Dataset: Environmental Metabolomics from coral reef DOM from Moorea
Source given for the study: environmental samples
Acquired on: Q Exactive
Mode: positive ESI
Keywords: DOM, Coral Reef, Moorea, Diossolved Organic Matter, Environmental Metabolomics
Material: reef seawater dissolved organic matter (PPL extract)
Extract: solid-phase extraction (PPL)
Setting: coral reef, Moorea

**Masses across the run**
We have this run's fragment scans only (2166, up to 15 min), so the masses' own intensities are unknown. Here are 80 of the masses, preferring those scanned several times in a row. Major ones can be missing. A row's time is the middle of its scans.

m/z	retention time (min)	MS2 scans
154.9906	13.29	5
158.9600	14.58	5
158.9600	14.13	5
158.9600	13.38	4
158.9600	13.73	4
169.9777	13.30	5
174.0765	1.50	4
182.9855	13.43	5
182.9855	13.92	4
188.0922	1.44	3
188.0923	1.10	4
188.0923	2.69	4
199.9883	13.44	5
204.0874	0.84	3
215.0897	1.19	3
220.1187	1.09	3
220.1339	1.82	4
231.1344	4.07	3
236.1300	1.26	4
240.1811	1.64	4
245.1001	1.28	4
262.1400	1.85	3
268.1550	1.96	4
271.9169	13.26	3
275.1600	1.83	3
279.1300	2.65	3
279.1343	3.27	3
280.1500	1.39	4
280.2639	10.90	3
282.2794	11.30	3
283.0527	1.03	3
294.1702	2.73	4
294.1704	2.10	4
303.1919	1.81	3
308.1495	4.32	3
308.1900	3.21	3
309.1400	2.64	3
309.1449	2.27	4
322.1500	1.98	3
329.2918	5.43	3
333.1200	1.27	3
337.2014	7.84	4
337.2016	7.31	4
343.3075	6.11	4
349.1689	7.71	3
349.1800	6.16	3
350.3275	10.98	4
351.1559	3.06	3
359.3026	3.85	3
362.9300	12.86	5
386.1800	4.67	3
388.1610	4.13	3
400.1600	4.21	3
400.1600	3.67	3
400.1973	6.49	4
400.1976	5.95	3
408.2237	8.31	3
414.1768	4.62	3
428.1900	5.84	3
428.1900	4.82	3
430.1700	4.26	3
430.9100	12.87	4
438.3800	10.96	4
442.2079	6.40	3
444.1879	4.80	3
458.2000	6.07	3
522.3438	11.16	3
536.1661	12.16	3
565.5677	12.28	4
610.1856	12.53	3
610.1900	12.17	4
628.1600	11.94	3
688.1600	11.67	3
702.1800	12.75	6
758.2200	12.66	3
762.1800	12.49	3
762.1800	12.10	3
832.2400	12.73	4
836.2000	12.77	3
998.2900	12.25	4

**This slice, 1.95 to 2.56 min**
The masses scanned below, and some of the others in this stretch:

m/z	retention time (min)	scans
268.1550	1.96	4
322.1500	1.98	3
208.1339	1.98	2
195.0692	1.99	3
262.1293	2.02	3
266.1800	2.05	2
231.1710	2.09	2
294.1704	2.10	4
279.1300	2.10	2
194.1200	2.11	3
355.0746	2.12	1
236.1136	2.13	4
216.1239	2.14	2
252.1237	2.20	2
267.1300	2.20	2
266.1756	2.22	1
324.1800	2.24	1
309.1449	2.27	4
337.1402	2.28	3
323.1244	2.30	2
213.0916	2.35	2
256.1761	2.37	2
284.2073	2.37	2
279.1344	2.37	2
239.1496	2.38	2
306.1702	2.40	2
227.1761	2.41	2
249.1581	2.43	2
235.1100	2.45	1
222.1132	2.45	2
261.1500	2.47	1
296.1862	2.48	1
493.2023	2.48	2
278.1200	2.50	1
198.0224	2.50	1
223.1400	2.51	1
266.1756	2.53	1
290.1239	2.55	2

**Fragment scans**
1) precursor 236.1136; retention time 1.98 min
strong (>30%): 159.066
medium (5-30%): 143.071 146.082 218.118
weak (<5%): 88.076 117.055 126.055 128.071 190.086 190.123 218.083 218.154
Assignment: Likely triacetin, CC(=O)OCC(COC(C)=O)OC(C)=O (C9H14O6, [M+NH4]+).
Annotated peaks:
- 143.071 C7H11O3+
- 159.066 C7H11O4+
Ranked candidates for C9H14O6 [M+NH4]+:
- triacetin, CC(=O)OCC(COC(C)=O)OC(C)=O: 0.80
- 1,1-diacetyloxypropan-2-yl acetate, CC(=O)OC(C)C(OC(C)=O)OC(C)=O: 0.04
- other: 0.16

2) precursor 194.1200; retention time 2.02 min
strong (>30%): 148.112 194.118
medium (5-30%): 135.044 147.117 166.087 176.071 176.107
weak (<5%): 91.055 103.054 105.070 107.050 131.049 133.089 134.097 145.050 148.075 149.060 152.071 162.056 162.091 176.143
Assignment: C11H16NO2+; most likely C11H15NO2 as [M+H]+. No structure assigned.
Annotated peaks:
- 91.055 C7H7+
- 103.054 C8H7+
- 107.050 C7H7O+
- 131.049 C9H7O+
- 135.044 C8H7O2+
- 148.075 C9H10NO+
- 148.112 C10H14N+
- 152.071 C8H10NO2+
- 162.091 C10H12NO+
- 166.087 C9H12NO2+
- 176.107 C11H14NO+
- 194.118 C11H16NO2+ precursor

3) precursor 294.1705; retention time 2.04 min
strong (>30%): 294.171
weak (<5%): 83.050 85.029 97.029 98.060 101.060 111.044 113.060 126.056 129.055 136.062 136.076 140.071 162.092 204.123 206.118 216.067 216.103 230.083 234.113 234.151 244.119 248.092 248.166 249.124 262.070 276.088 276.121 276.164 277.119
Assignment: Best ion formula, uncertain: C16H24NO4+.

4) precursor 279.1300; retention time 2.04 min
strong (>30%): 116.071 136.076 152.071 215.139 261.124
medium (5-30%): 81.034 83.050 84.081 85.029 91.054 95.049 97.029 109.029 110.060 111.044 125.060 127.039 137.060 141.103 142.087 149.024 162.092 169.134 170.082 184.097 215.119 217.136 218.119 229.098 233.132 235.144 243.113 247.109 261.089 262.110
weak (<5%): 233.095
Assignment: Low-mass fragments fit 142.087 C7H12NO2+, 141.103 C7H13N2O+, 137.060 C8H9O2+, 136.076 C8H10NO+, 127.039 C6H7O3+, 125.060 C7H9O2+, 116.071 C5H10NO2+, 111.044 C6H7O2+, 110.060 C6H8NO+, 109.029 C6H5O2+, 97.029 C5H5O2+, 95.049 C6H7O+, 91.054 C7H7+, 85.029 C4H5O2+, 84.081 C5H10N+, 81.034 C5H5O+. Formula: undetermined. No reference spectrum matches.

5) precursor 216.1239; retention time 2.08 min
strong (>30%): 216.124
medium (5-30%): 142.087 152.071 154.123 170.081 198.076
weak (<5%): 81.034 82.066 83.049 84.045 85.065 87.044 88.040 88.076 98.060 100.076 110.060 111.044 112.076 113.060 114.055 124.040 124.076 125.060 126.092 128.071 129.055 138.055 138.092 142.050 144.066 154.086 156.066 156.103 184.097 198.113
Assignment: C10H18NO4+; most likely C10H17NO4 as [M+H]+. No structure assigned.
Annotated peaks:
- 81.034 C5H5O+
- 82.066 C5H8N+
- 83.049 C5H7O+
- 84.045 C4H6NO+
- 85.065 C5H9O+
- 87.044 C4H7O2+
- 88.040 C3H6NO2+
- 88.076 C4H10NO+
- 98.060 C5H8NO+
- 100.076 C5H10NO+
- 110.060 C6H8NO+
- 111.044 C6H7O2+
- 112.076 C6H10NO+
- 113.060 C6H9O2+
- 114.055 C5H8NO2+
- 124.076 C7H10NO+
- 125.060 C7H9O2+
- 126.092 C7H12NO+
- 128.071 C6H10NO2+
- 129.055 C6H9O3+
- 138.055 C7H8NO2+
- 138.092 C8H12NO+
- 142.050 C6H8NO3+
- 142.087 C7H12NO2+
- 144.066 C6H10NO3+
- 152.071 C8H10NO2+
- 154.086 C8H12NO2+
- 154.123 C9H16NO+
- 156.066 C7H10NO3+
- 156.103 C8H14NO2+
- 170.081 C8H12NO3+
- 184.097 C9H14NO3+
- 198.113 C10H16NO3+
- 216.124 C10H18NO4+ precursor

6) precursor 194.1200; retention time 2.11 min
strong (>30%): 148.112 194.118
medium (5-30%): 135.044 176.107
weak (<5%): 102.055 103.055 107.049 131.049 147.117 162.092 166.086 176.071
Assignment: C11H16NO2+; most likely C11H15NO2 as [M+H]+. No structure assigned.
Annotated peaks:
- 131.049 C9H7O+
- 135.044 C8H7O2+
- 148.112 C10H14N+
- 166.086 C9H12NO2+
- 176.107 C11H14NO+
- 194.118 C11H16NO2+ precursor

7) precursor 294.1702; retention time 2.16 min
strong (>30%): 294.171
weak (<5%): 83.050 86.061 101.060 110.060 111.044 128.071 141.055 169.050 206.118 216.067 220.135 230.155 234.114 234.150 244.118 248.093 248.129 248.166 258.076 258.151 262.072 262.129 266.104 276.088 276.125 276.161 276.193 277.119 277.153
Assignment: Best ion formula, uncertain: C16H24NO4+.

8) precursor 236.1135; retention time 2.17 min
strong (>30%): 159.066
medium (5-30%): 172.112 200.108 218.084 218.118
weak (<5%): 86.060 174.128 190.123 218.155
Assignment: Likely triacetin, CC(=O)OCC(COC(C)=O)OC(C)=O (C9H14O6, [M+NH4]+).
Annotated peaks:
- 159.066 C7H11O4+
Ranked candidates for C9H14O6 [M+NH4]+:
- triacetin, CC(=O)OCC(COC(C)=O)OC(C)=O: 0.80
- 1,1-diacetyloxypropan-2-yl acetate, CC(=O)OC(C)C(OC(C)=O)OC(C)=O: 0.04
- other: 0.16

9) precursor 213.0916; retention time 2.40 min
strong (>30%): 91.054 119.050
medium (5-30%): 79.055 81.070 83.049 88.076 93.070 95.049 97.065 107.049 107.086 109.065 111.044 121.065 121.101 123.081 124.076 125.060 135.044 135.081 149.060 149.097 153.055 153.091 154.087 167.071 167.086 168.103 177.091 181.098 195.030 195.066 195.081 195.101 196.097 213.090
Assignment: Composition C14H13O2+; not identified further.
Annotated peaks:
- 79.055 C6H7+
- 81.070 C6H9+
- 83.049 C5H7O+
- 91.054 C7H7+
- 93.070 C7H9+
- 95.049 C6H7O+
- 97.065 C6H9O+
- 107.049 C7H7O+
- 109.065 C7H9O+
- 111.044 C6H7O2+
- 119.050 C8H7O+
- 121.065 C8H9O+
- 125.060 C7H9O2+
- 135.044 C8H7O2+
- 149.060 C9H9O2+
- 167.086 C13H11+
- 195.081 C14H11O+
- 213.090 C14H13O2+ precursor

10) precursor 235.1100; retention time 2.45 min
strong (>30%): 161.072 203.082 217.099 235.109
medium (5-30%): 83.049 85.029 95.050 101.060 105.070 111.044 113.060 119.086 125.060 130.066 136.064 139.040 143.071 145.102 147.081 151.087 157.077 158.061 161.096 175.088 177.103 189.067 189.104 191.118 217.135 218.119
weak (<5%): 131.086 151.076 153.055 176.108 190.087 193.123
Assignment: C12H15N2O3+; most likely C12H14N2O3 as [M+H]+. No structure assigned.
Annotated peaks:
- 83.049 C5H7O+
- 85.029 C4H5O2+
- 95.050 C6H7O+
- 101.060 C5H9O2+
- 105.070 C8H9+
- 111.044 C6H7O2+
- 113.060 C6H9O2+
- 119.086 C9H11+
- 125.060 C7H9O2+
- 130.066 C9H8N+
- 131.086 C10H11+
- 139.040 C7H7O3+
- 143.071 C7H11O3+
- 145.102 C11H13+
- 147.081 C10H11O+
- 151.076 C9H11O2+
- 151.087 C8H11N2O+
- 153.055 C8H9O3+
- 157.077 C10H9N2+
- 158.061 C10H8NO+
- 161.072 C9H9N2O+
- 161.096 C11H13O+
- 175.088 C10H11N2O+
- 176.108 C11H14NO+
- 177.103 C10H13N2O+
- 189.067 C10H9N2O2+
- 190.087 C11H12NO2+
- 191.118 C11H15N2O+
- 203.082 C11H11N2O2+
- 235.109 C12H15N2O3+ precursor

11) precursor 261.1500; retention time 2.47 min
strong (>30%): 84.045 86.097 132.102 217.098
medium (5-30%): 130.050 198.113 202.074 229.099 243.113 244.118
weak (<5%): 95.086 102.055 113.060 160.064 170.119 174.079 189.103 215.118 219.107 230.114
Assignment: Low-mass fragments fit 86.097 C5H12N+, 84.045 C4H6NO+. Formula: undetermined. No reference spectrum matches.

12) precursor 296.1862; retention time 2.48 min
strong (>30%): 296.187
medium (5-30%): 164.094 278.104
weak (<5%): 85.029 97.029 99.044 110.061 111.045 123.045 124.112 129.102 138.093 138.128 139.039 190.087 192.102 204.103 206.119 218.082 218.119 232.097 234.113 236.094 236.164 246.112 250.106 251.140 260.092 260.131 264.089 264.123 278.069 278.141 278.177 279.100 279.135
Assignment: Best ion formula, uncertain: C16H26NO4+. A better scan would help confirm this.

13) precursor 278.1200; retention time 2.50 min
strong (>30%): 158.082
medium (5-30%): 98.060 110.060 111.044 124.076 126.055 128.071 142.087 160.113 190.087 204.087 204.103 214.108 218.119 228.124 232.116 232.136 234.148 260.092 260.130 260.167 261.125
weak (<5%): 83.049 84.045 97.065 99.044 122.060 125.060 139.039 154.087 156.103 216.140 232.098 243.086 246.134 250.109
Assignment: Low-mass fragments fit 160.113 C11H14N+, 142.087 C7H12NO2+, 128.071 C6H10NO2+, 126.055 C6H8NO2+, 124.076 C7H10NO+, 111.044 C6H7O2+, 110.060 C6H8NO+, 98.060 C5H8NO+. Formula: undetermined. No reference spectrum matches.

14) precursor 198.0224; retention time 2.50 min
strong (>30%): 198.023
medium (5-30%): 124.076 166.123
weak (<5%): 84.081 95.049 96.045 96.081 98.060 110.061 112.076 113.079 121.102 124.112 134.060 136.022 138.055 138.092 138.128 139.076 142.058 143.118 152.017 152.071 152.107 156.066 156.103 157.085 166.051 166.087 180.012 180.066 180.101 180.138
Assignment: Low-mass fragments fit 138.055 C7H8NO2+, 110.061 C6H8NO+. Formula: undetermined. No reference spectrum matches.

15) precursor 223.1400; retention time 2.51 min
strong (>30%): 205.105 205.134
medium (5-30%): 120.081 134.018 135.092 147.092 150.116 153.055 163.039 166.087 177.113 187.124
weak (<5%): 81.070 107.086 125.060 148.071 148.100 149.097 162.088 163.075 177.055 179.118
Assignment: Formula: undetermined. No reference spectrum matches.

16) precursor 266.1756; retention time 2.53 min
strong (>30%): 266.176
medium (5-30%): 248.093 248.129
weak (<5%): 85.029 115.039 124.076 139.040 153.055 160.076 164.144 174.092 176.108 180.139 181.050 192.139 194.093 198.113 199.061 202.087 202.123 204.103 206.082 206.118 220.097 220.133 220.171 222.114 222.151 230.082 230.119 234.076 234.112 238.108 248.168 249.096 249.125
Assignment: Best ion formula, uncertain: C15H24NO3+.

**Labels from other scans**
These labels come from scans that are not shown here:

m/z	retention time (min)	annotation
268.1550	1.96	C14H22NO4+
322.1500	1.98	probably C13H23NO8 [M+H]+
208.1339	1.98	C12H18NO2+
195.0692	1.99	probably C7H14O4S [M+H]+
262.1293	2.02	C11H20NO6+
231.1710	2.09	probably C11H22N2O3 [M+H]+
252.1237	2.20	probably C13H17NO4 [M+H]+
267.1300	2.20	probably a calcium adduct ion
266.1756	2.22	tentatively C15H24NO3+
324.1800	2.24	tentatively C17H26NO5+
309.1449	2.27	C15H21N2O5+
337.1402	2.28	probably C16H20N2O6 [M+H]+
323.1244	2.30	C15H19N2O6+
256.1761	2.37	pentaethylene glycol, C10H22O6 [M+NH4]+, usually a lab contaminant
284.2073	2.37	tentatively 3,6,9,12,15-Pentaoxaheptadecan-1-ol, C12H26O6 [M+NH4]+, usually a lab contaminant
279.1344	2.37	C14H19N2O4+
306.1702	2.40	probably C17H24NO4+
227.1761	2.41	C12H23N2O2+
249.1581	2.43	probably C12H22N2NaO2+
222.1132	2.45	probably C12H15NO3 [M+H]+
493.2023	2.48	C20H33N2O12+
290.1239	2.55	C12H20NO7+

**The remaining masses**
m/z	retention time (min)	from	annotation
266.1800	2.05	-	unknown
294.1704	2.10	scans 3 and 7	tentatively C16H24NO4+
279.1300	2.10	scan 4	unknown
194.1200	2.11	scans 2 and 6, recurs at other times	probably C11H15NO2 [M+H]+ (perhaps background, or a peak's tail)
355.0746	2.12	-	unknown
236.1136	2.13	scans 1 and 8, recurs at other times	likely triacetin, C9H14O6 [M+NH4]+ (perhaps background, or a peak's tail)
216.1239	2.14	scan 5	probably C10H17NO4 [M+H]+
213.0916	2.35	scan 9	C14H13O2+
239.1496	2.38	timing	probably [M+H]+ of the molecule that gives 256.1761 (pentaethylene glycol), usually a lab contaminant
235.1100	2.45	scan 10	probably C12H14N2O3 [M+H]+
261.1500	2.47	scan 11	unknown
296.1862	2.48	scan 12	tentatively C16H26NO4+
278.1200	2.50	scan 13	unknown
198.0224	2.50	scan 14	unknown
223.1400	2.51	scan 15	unknown
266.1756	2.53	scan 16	tentatively C15H24NO3+

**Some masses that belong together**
- At 2.37 min, 2 masses probably come from one molecule, pentaethylene glycol (C10H22O6), usually a lab contaminant: 256.1761 [M+NH4]+ and 239.1496 [M+H]+.